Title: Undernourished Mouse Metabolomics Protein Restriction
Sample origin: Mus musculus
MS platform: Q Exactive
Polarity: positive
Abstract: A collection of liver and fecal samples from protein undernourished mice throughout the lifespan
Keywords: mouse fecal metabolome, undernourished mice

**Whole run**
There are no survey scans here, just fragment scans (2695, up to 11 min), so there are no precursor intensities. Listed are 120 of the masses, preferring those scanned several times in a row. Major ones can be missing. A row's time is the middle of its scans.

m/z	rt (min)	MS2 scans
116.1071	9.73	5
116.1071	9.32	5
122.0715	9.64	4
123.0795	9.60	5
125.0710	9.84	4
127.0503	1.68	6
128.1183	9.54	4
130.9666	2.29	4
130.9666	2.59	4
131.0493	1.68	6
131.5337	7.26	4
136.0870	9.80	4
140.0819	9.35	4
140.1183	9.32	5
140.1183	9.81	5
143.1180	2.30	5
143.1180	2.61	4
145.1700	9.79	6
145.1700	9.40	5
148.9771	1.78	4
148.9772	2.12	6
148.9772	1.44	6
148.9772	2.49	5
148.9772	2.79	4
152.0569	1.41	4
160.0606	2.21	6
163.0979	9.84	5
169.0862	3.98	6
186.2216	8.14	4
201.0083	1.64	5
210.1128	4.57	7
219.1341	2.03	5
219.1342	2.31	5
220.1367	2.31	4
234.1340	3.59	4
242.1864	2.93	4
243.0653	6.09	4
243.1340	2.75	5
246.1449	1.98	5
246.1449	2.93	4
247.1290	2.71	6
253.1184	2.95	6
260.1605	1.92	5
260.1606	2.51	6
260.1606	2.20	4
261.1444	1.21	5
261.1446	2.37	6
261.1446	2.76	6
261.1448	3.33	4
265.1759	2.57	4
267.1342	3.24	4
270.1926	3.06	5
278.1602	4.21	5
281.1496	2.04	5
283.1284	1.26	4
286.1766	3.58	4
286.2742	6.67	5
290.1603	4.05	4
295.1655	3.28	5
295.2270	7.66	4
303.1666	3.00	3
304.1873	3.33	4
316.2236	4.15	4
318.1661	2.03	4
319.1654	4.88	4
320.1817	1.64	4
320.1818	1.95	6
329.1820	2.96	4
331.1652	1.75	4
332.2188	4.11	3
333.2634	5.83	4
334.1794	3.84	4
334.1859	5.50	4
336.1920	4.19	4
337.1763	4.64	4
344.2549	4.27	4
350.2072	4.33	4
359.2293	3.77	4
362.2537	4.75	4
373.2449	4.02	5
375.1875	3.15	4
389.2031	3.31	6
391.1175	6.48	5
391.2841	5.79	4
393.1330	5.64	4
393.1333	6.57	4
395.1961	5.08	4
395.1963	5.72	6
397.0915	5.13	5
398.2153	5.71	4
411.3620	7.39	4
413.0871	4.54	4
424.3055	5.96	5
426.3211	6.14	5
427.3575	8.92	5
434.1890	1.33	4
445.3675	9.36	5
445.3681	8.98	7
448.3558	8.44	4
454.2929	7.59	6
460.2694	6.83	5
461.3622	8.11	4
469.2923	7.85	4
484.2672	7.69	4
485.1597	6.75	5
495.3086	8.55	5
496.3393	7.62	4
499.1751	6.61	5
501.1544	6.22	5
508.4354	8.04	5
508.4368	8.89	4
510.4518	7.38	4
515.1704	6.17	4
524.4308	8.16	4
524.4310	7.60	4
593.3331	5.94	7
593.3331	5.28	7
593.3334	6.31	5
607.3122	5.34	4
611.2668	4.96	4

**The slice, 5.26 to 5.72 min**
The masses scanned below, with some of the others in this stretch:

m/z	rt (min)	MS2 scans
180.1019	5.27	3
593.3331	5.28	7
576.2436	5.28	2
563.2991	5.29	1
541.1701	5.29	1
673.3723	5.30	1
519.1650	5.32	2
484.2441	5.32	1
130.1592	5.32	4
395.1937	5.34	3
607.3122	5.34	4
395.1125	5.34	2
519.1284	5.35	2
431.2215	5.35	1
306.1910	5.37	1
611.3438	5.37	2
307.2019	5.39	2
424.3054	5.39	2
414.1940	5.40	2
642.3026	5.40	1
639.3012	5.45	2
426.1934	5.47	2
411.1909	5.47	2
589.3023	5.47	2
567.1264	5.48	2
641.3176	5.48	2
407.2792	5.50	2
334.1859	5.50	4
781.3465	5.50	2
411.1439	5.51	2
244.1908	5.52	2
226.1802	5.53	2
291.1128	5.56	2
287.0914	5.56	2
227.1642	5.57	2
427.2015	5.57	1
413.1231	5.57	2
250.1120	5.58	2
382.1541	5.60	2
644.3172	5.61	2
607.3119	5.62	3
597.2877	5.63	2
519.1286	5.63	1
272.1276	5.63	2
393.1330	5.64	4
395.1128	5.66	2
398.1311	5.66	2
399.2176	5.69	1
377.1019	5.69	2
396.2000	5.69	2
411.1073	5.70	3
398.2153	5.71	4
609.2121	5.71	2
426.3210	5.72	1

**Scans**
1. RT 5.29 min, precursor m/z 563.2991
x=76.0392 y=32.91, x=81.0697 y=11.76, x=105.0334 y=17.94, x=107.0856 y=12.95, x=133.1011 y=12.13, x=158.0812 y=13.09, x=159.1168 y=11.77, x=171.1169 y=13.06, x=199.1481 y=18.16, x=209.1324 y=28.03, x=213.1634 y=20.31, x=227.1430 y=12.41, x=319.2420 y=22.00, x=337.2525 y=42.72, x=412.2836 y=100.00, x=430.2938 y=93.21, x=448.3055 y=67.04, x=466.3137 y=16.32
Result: [M+NH4]+ of C26H43NO9S; a weak lead is CC(CCC(=O)NCC(=O)O)C1CCC2C3C(O)CC4CC(OS(=O)(=O)O)CCC4(C)C3CC(O)C12C or something close to it. Likely class: Steroids and steroid derivatives.
Peaks:
  m/z 76.0392 C2H6NO2+
  m/z 81.0697 C6H9+
  m/z 105.0334 C7H5O+
  m/z 107.0856 C8H11+
  m/z 133.1011 C10H13+
  m/z 158.0812 C7H12NO3+
  m/z 159.1168 C12H15+
  m/z 171.1169 C13H15+
  m/z 199.1481 C15H19+
  m/z 213.1634 C16H21+
  m/z 227.1430 C16H19O+
  m/z 412.2836 C23H40O6+•
Chance of each structure for C26H43NO9S [M+NH4]+:
  27% CC(CCC(=O)NCC(=O)O)C1CCC2C3C(O)CC4CC(OS(=O)(=O)O)CCC4(C)C3CC(O)C12C
  8% CC(CCC(=O)NCC(=O)O)C1CCC2C3C(OS(=O)(=O)O)CC4CC(O)CCC4(C)C3CC(O)C12C
  65% not listed

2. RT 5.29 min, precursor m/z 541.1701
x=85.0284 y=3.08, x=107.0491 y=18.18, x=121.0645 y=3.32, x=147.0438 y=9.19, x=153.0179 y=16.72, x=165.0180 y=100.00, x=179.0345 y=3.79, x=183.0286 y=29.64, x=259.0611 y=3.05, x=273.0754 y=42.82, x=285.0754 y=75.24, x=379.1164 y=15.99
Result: Likely formula C28H28O11 ([M+H]+, ion C28H29O11+).
Peaks:
  m/z 107.0491 C7H7O+
  m/z 147.0438 C9H7O2+
  m/z 153.0179 C7H5O4+
  m/z 165.0180 C8H5O4+
  m/z 183.0286 C8H7O5+
  m/z 273.0754 C15H13O5+
  m/z 285.0754 C16H13O5+
  m/z 379.1164 C22H19O6+

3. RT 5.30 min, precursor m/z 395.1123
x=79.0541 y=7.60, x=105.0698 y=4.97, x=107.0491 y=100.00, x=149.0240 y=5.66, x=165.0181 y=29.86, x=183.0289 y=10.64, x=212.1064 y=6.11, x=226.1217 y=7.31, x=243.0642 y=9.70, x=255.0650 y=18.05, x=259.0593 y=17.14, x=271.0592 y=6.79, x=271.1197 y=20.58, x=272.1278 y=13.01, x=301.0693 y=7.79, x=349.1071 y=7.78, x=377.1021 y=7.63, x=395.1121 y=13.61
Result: Likely formula C22H18O7 ([M+H]+, ion C22H19O7+). Likely class: Diarylheptanoids.
Peaks:
  m/z 79.0541 C6H7+
  m/z 105.0698 C8H9+
  m/z 107.0491 C7H7O+
  m/z 149.0240 C8H5O3+
  m/z 165.0181 C8H5O4+
  m/z 183.0289 C8H7O5+
  m/z 243.0642 C14H11O4+
  m/z 255.0650 C15H11O4+
  m/z 259.0593 C14H11O5+
  m/z 271.0592 C15H11O5+
  m/z 301.0693 C16H13O6+ loss of C6H6O
  m/z 349.1071 C21H17O5+ loss of CH2O2
  m/z 377.1021 C22H17O6+ loss of H2O
  m/z 395.1121 precursor
Chance of each structure for C22H18O7 [M+H]+:
  28% O=C1c2c(O)cc(O)c(Cc3cccc(O)c3)c2OC(c2ccc(O)cc2)C1O
  72% not listed

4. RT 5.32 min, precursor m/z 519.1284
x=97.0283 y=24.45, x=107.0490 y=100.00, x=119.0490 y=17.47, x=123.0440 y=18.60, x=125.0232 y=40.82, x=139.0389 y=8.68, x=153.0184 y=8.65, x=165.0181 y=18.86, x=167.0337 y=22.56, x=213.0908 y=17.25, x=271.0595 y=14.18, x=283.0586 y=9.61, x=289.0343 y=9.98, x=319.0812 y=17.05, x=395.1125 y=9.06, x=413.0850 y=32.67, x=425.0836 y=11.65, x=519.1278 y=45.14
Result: Formula candidates: C28H23O10+ 0.69. If C28H23O10+: fragments: 413.0850 C21H17O9+, 395.1125 C22H19O7+, 319.0812 C16H15O7+, 289.0343 C14H9O7+, 283.0586 C16H11O5+, 271.0595 C15H11O5+, 213.0908 C14H13O2+, 167.0337 C8H7O4+, 165.0181 C8H5O4+, 153.0184 C7H5O4+, 139.0389 C7H7O3+, 125.0232 C6H5O3+, 123.0440 C7H7O2+, 119.0490 C8H7O+, 107.0490 C7H7O+, 97.0283 C5H5O2+. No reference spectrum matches.

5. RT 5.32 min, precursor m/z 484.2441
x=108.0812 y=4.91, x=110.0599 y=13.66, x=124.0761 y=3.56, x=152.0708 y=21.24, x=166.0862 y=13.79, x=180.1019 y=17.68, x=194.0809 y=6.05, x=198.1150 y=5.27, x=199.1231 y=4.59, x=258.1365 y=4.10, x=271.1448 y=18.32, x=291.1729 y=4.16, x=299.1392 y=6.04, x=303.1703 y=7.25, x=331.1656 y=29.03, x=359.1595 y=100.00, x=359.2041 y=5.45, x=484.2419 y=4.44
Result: Likely formula C26H33N3O6 ([M+H]+, ion C26H34N3O6+). Likely class: Tetrapyrroles and derivatives.
Peaks:
  m/z 108.0812 C7H10N+
  m/z 110.0599 C6H8NO+
  m/z 152.0708 C8H10NO2+
  m/z 166.0862 C9H12NO2+
  m/z 180.1019 C10H14NO2+
  m/z 194.0809 C10H12NO3+
  m/z 199.1231 C13H15N2+
  m/z 271.1448 C16H19N2O2+
  m/z 299.1392 C17H19N2O3+
  m/z 303.1703 C17H23N2O3+
  m/z 331.1656 C18H23N2O4+
  m/z 359.1595 C19H23N2O5+
  m/z 484.2419 precursor

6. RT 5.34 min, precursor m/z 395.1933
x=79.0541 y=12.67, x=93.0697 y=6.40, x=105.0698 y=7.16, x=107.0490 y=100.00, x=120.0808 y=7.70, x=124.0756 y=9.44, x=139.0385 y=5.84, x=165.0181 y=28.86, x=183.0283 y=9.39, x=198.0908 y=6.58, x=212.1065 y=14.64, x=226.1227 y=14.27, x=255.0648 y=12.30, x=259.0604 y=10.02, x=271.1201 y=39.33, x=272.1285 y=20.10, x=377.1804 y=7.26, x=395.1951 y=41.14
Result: By mass alone: 124.0756 C7H10NO+, 120.0808 C8H10N+, 107.0490 C7H7O+, 105.0698 C8H9+, 93.0697 C7H9+, 79.0541 C6H7+. Formula candidates: C18H27N4O6+ 0.33. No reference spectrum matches.

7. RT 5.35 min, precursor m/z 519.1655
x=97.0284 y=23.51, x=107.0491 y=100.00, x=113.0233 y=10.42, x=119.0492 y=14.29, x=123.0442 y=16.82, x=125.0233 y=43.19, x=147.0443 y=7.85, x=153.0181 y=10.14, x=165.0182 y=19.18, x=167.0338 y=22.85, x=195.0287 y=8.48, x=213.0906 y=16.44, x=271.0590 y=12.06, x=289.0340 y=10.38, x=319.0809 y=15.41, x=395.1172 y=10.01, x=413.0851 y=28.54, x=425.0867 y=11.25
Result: Likely formula C29H26O9 ([M+H]+, ion C29H27O9+). A better scan would help confirm this.
Peaks:
  m/z 97.0284 C5H5O2+
  m/z 107.0491 C7H7O+
  m/z 113.0233 C5H5O3+
  m/z 119.0492 C8H7O+
  m/z 123.0442 C7H7O2+
  m/z 125.0233 C6H5O3+
  m/z 147.0443 C9H7O2+
  m/z 153.0181 C7H5O4+
  m/z 165.0182 C8H5O4+
  m/z 167.0338 C8H7O4+
  m/z 195.0287 C9H7O5+
  m/z 213.0906 C14H13O2+
  m/z 271.0590 C15H11O5+
  m/z 289.0340 C14H9O7+
  m/z 319.0809 C16H15O7+
  m/z 413.0851 C21H17O9+
  m/z 425.0867 C22H17O9+ loss of C7H10

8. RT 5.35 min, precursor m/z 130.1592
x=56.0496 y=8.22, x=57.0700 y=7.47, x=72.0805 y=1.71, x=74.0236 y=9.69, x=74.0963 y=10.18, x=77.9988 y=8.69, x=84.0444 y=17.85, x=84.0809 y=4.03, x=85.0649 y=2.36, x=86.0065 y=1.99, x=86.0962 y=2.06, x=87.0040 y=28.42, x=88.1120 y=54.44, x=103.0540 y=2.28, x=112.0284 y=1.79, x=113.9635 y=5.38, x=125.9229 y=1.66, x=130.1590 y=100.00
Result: The ion is C8H20N+.

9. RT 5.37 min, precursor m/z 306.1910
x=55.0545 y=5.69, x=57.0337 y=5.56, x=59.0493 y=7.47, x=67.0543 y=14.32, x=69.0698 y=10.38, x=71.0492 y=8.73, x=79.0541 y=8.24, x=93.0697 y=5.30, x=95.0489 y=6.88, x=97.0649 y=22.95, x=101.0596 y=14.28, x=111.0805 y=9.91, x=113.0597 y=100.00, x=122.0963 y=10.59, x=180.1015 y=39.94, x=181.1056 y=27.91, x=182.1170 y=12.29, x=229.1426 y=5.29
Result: Best ion formula, uncertain: C14H28NO6+.
Peaks:
  m/z 55.0545 C4H7+
  m/z 57.0337 C3H5O+
  m/z 59.0493 C3H7O+
  m/z 67.0543 C5H7+
  m/z 69.0698 C5H9+
  m/z 71.0492 C4H7O+
  m/z 79.0541 C6H7+
  m/z 93.0697 C7H9+
  m/z 95.0489 C6H7O+
  m/z 97.0649 C6H9O+
  m/z 101.0596 C5H9O2+
  m/z 111.0805 C7H11O+
  m/z 113.0597 C6H9O2+
  m/z 229.1426 C12H21O4+ loss of C2H7NO2

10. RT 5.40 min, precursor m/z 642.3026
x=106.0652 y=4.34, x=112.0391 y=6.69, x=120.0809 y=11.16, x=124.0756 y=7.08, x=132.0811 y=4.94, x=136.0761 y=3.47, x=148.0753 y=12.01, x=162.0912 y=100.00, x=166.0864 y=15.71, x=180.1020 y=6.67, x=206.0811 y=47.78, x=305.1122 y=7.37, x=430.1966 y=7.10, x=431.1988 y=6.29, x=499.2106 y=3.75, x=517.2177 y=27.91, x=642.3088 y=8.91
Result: By mass alone: 124.0756 C7H10NO+, 120.0809 C8H10N+, 112.0391 C5H6NO2+. No confident formula. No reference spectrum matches.

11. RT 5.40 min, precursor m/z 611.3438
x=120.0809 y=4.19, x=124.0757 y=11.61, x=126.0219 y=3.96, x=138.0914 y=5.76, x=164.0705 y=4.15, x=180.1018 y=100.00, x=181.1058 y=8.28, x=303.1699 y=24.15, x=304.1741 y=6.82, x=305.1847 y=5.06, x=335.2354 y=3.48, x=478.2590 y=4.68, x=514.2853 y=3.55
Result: Likely formula C33H46N4O7 ([M+H]+, ion C33H47N4O7+).
Peaks:
  m/z 120.0809 C8H10N+
  m/z 124.0757 C7H10NO+
  m/z 138.0914 C8H12NO+
  m/z 164.0705 C9H10NO2+
  m/z 180.1018 C10H14NO2+
  m/z 303.1699 C17H23N2O3+
  m/z 305.1847 C17H25N2O3+
  m/z 478.2590 C29H36NO5+

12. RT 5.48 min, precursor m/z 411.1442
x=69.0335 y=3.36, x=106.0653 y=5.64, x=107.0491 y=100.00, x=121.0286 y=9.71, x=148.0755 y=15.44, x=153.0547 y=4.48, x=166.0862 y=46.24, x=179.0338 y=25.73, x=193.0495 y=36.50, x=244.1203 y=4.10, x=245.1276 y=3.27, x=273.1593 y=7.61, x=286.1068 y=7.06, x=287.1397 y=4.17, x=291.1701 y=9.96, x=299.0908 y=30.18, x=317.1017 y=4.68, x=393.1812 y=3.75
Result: Best ion formula, uncertain: C23H23O7+.
Peaks:
  m/z 107.0491 C7H7O+
  m/z 121.0286 C7H5O2+
  m/z 153.0547 C8H9O3+
  m/z 179.0338 C9H7O4+
  m/z 193.0495 C10H9O4+
  m/z 299.0908 C17H15O5+
  m/z 317.1017 C17H17O6+ loss of C6H6O

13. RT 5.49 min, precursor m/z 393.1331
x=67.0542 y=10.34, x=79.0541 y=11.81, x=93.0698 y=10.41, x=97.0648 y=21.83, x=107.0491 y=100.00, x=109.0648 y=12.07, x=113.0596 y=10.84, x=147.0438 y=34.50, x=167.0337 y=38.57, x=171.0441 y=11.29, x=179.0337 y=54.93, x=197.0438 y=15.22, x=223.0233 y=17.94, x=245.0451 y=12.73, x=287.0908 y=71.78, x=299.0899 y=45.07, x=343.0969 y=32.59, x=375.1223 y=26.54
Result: Likely formula C23H20O6 ([M+H]+, ion C23H21O6+). Likely class: Diarylheptanoids.
Peaks:
  m/z 67.0542 C5H7+
  m/z 79.0541 C6H7+
  m/z 93.0698 C7H9+
  m/z 97.0648 C6H9O+
  m/z 107.0491 C7H7O+
  m/z 109.0648 C7H9O+
  m/z 113.0596 C6H9O2+
  m/z 147.0438 C9H7O2+
  m/z 167.0337 C8H7O4+
  m/z 171.0441 C11H7O2+
  m/z 179.0337 C9H7O4+
  m/z 197.0438 C9H9O5+
  m/z 223.0233 C10H7O6+
  m/z 245.0451 C13H9O5+
  m/z 287.0908 C16H15O5+
  m/z 299.0899 C17H15O5+ loss of C6H6O
  m/z 343.0969 C22H15O4+
  m/z 375.1223 C23H19O5+ loss of H2O
Chance of each structure for C23H20O6 [M+H]+:
  18% COc1cc(O)c(Cc2ccccc2O)c(O)c1C(=O)C=Cc1ccc(O)cc1
  7% Methylphelligrin B, COc1cc(O)c2c(c1Cc1ccccc1O)OC(c1ccc(O)cc1)CC2=O
  3% methylphelligrin A, COc1cc2c(c(O)c1Cc1ccccc1O)C(=O)CC(c1ccc(O)cc1)O2
  72% not listed

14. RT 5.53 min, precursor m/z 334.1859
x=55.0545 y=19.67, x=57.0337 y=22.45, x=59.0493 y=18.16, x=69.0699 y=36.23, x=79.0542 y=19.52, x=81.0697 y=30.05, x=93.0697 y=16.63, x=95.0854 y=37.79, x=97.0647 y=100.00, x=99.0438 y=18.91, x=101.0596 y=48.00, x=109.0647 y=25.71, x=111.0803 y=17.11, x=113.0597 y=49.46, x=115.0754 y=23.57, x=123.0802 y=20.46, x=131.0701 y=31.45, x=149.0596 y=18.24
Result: Likely formula C15H24O7 ([M+NH4]+, ion C15H28NO7+).
Peaks:
  m/z 55.0545 C4H7+
  m/z 57.0337 C3H5O+
  m/z 59.0493 C3H7O+
  m/z 69.0699 C5H9+
  m/z 79.0542 C6H7+
  m/z 81.0697 C6H9+
  m/z 93.0697 C7H9+
  m/z 95.0854 C7H11+
  m/z 97.0647 C6H9O+
  m/z 99.0438 C5H7O2+
  m/z 101.0596 C5H9O2+
  m/z 109.0647 C7H9O+
  m/z 111.0803 C7H11O+
  m/z 113.0597 C6H9O2+
  m/z 115.0754 C6H11O2+
  m/z 123.0802 C8H11O+
  m/z 131.0701 C6H11O3+
  m/z 149.0596 C9H9O2+
Chance of each structure for C15H24O7 [M+NH4]+:
  11% CC1(C)OCC(C2OC(C)(C)OC2C2OC(C)(C)OC2=O)O1
  89% not listed

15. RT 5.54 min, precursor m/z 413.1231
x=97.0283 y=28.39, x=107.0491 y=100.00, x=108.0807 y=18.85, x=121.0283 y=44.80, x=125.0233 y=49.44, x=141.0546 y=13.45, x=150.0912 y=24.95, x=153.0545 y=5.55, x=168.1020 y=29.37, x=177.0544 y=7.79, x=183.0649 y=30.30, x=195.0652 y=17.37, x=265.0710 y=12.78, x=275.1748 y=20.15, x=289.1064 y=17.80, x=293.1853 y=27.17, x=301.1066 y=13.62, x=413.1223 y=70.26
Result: Likely formula C22H20O8 ([M+H]+, ion C22H21O8+).
Peaks:
  m/z 97.0283 C5H5O2+
  m/z 107.0491 C7H7O+
  m/z 121.0283 C7H5O2+
  m/z 125.0233 C6H5O3+
  m/z 141.0546 C7H9O3+
  m/z 153.0545 C8H9O3+
  m/z 177.0544 C10H9O3+
  m/z 183.0649 C9H11O4+
  m/z 195.0652 C10H11O4+
  m/z 265.0710 C13H13O6+
  m/z 289.1064 C16H17O5+
  m/z 301.1066 C17H17O5+
  m/z 413.1223 precursor

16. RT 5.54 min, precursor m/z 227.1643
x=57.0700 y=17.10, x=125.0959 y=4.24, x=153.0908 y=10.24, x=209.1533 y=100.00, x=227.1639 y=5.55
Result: The ion is C13H23O3+.
Peaks:
  m/z 57.0700 C4H9+
  m/z 125.0959 C8H13O+
  m/z 153.0908 C9H13O2+ loss of C4H10O
  m/z 209.1533 C13H21O2+ loss of H2O
  m/z 227.1639 precursor

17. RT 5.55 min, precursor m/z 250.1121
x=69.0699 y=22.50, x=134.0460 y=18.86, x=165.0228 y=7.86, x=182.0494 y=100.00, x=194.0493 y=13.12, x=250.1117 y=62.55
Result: The ion is C11H16N5S+. Likely class: Imidazopyrimidines.
Peaks:
  m/z 69.0699 C5H9+
  m/z 134.0460 C5H4N5+
  m/z 165.0228 C6H5N4S+ loss of C5H11N
  m/z 182.0494 C6H8N5S+ loss of C5H8
  m/z 194.0493 C7H8N5S+ loss of C4H8
  m/z 250.1117 precursor

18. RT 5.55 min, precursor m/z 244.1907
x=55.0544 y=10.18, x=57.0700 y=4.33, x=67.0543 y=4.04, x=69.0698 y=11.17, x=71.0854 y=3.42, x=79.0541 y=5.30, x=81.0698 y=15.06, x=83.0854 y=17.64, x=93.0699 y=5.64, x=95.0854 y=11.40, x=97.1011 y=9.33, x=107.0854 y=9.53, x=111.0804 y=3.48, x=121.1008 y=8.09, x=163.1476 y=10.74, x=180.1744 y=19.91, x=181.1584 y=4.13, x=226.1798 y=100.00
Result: Likely formula C13H25NO3 ([M+H]+, ion C13H26NO3+). Likely class: Fatty Acyls.
Peaks:
  m/z 55.0544 C4H7+
  m/z 57.0700 C4H9+
  m/z 67.0543 C5H7+
  m/z 69.0698 C5H9+
  m/z 79.0541 C6H7+
  m/z 81.0698 C6H9+
  m/z 83.0854 C6H11+
  m/z 93.0699 C7H9+
  m/z 95.0854 C7H11+
  m/z 97.1011 C7H13+
  m/z 107.0854 C8H11+
  m/z 121.1008 C9H13+
  m/z 163.1476 C12H19+
  m/z 180.1744 C12H22N+ loss of CH2O2 + H2O
  m/z 181.1584 C12H21O+ loss of CH5NO2
  m/z 226.1798 C13H24NO2+ loss of H2O
Chance of each structure for C13H25NO3 [M+H]+:
  21% 13-amino-13-oxotridecanoic acid, NC(=O)CCCCCCCCCCCC(=O)O (in silico)
  79% not listed

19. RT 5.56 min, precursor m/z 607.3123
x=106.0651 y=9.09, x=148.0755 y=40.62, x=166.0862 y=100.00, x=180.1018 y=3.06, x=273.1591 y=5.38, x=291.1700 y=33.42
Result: The ion is C33H43N4O7+.
Peaks:
  m/z 106.0651 C7H8N+
  m/z 148.0755 C9H10NO+
  m/z 166.0862 C9H12NO2+
  m/z 273.1591 C16H21N2O2+
  m/z 291.1700 C16H23N2O3+

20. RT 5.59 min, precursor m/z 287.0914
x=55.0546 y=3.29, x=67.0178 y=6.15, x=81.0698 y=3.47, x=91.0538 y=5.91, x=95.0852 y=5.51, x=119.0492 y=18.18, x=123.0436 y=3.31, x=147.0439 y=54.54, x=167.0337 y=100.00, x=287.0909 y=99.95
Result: Neutral formula C16H14O5 ([M+H]+); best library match Sakuranetin, SMILES COc1cc(O)c2c(c1)OC(c1ccc(O)cc1)CC2=O. Compound class: Phenylpropanoids and polyketides / Flavonoids.
Peaks:
  m/z 67.0178 C4H3O+
  m/z 91.0538 C7H7+ benzyl/tropylium
  m/z 119.0492 C8H7O+
  m/z 123.0436 C7H7O2+
  m/z 147.0439 C9H7O2+
  m/z 167.0337 C8H7O4+
  m/z 287.0909 precursor

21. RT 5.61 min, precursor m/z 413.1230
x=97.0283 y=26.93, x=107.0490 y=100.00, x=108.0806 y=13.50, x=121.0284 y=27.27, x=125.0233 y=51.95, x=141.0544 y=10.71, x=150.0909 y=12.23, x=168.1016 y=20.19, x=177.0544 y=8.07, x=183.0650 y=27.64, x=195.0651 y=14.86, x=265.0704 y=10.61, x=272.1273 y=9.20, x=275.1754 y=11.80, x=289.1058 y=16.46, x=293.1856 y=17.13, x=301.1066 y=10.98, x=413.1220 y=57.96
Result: Likely formula C22H20O8 ([M+H]+, ion C22H21O8+).
Peaks:
  m/z 97.0283 C5H5O2+
  m/z 107.0490 C7H7O+
  m/z 121.0284 C7H5O2+
  m/z 125.0233 C6H5O3+
  m/z 141.0544 C7H9O3+
  m/z 177.0544 C10H9O3+
  m/z 183.0650 C9H11O4+
  m/z 195.0651 C10H11O4+
  m/z 265.0704 C13H13O6+
  m/z 289.1058 C16H17O5+
  m/z 301.1066 C17H17O5+
  m/z 413.1220 precursor

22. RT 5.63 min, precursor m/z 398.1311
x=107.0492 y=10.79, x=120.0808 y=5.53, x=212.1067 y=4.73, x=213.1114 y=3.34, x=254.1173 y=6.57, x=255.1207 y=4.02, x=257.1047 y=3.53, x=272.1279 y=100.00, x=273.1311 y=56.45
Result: By mass alone: 120.0808 C8H10N+, 107.0492 C7H7O+. No confident formula. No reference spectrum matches.

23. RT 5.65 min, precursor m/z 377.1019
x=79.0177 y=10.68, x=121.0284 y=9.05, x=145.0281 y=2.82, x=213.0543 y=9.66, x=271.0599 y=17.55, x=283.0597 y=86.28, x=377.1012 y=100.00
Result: Likely formula C22H16O6 ([M+H]+, ion C22H17O6+).
Peaks:
  m/z 79.0177 C5H3O+
  m/z 121.0284 C7H5O2+
  m/z 213.0543 C13H9O3+
  m/z 271.0599 C15H11O5+
  m/z 283.0597 C16H11O5+ loss of C6H6O
  m/z 377.1012 precursor
Chance of each structure for C22H16O6 [M+H]+:
  8% O=c1cc(-c2ccc(O)cc2)oc2c(Cc3ccccc3O)c(O)cc(O)c12 (in silico)
  5% O=c1cc(-c2ccc(O)cc2)oc2c(Cc3ccc(O)cc3)c(O)cc(O)c12
  87% not listed

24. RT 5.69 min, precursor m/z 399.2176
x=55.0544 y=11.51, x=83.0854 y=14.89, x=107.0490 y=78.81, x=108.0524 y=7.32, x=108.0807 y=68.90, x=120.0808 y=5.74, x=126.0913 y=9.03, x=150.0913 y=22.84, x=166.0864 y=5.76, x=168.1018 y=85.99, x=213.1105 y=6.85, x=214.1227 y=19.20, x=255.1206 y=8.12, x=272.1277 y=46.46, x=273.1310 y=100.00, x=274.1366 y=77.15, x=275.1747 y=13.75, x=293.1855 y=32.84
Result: By mass alone: 150.0913 C9H12NO+, 126.0913 C7H12NO+, 120.0808 C8H10N+, 108.0807 C7H10N+, 107.0490 C7H7O+, 83.0854 C6H11+, 55.0544 C4H7+. No confident formula. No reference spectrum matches.

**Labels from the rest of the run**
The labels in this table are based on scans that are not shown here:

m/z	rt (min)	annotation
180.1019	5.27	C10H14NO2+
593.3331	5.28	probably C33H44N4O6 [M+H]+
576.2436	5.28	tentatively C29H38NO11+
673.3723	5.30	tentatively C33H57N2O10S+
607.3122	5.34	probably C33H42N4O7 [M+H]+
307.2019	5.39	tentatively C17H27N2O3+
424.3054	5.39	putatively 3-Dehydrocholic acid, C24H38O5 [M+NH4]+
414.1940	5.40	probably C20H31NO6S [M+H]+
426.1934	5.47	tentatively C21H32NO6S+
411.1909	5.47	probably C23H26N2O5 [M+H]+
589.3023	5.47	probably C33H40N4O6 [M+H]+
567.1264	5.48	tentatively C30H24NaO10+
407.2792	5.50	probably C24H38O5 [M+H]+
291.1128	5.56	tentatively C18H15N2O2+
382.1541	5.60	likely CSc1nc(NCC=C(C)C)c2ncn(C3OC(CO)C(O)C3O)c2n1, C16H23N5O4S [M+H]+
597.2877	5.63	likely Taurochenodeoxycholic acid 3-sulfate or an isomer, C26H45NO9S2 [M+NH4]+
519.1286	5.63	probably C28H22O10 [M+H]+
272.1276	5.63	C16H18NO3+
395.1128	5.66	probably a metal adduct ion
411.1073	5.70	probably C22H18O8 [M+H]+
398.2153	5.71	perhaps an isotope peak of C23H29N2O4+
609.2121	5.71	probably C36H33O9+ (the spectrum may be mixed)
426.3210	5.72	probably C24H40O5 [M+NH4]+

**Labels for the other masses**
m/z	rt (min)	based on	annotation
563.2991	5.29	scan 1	tentatively CC(CCC(=O)NCC(=O)O)C1CCC2C3C(O)CC4CC(OS(=O)(=O)O)CCC4(C)C3CC(O)C12C or an isomer, C26H43NO9S [M+NH4]+
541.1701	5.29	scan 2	probably C28H28O11 [M+H]+
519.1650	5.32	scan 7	probably C29H26O9 [M+H]+
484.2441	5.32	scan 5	probably C26H33N3O6 [M+H]+
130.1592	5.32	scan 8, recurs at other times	probably C8H20N+ (perhaps background, or a peak's tail)
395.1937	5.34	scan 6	no label
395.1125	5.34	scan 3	probably C22H18O7 [M+H]+
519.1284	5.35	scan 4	no label
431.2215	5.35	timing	probably [M+NH4]+ of the molecule that gives 414.1940 (C20H31NO6S)
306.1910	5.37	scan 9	tentatively C14H28NO6+
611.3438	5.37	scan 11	probably C33H46N4O7 [M+H]+
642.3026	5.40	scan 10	no label
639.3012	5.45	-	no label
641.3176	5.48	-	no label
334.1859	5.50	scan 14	probably C15H24O7 [M+NH4]+
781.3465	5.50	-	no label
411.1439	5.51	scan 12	tentatively C23H23O7+
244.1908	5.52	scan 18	probably C13H25NO3 [M+H]+
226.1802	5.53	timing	probably [M+H-H2O]+ of the molecule that gives 244.1908 (C13H25NO3)
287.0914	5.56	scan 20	putatively Sakuranetin, C16H14O5 [M+H]+
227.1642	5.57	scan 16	C13H23O3+
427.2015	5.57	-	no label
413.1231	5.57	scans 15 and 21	probably C22H20O8 [M+H]+
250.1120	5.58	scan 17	C11H16N5S+
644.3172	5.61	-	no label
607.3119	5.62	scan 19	C33H43N4O7+
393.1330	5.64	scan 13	probably C23H20O6 [M+H]+
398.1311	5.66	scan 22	no label
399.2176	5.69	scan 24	no label
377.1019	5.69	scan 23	probably C22H16O6 [M+H]+
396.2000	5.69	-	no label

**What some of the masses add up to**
- At 5.40 min, 2 masses probably come from one molecule, C20H31NO6S: 414.1940 [M+H]+ and 431.2215 [M+NH4]+.
- At 5.52 min, 2 masses probably come from one molecule, C13H25NO3: 244.1908 [M+H]+ and 226.1802 [M+H-H2O]+.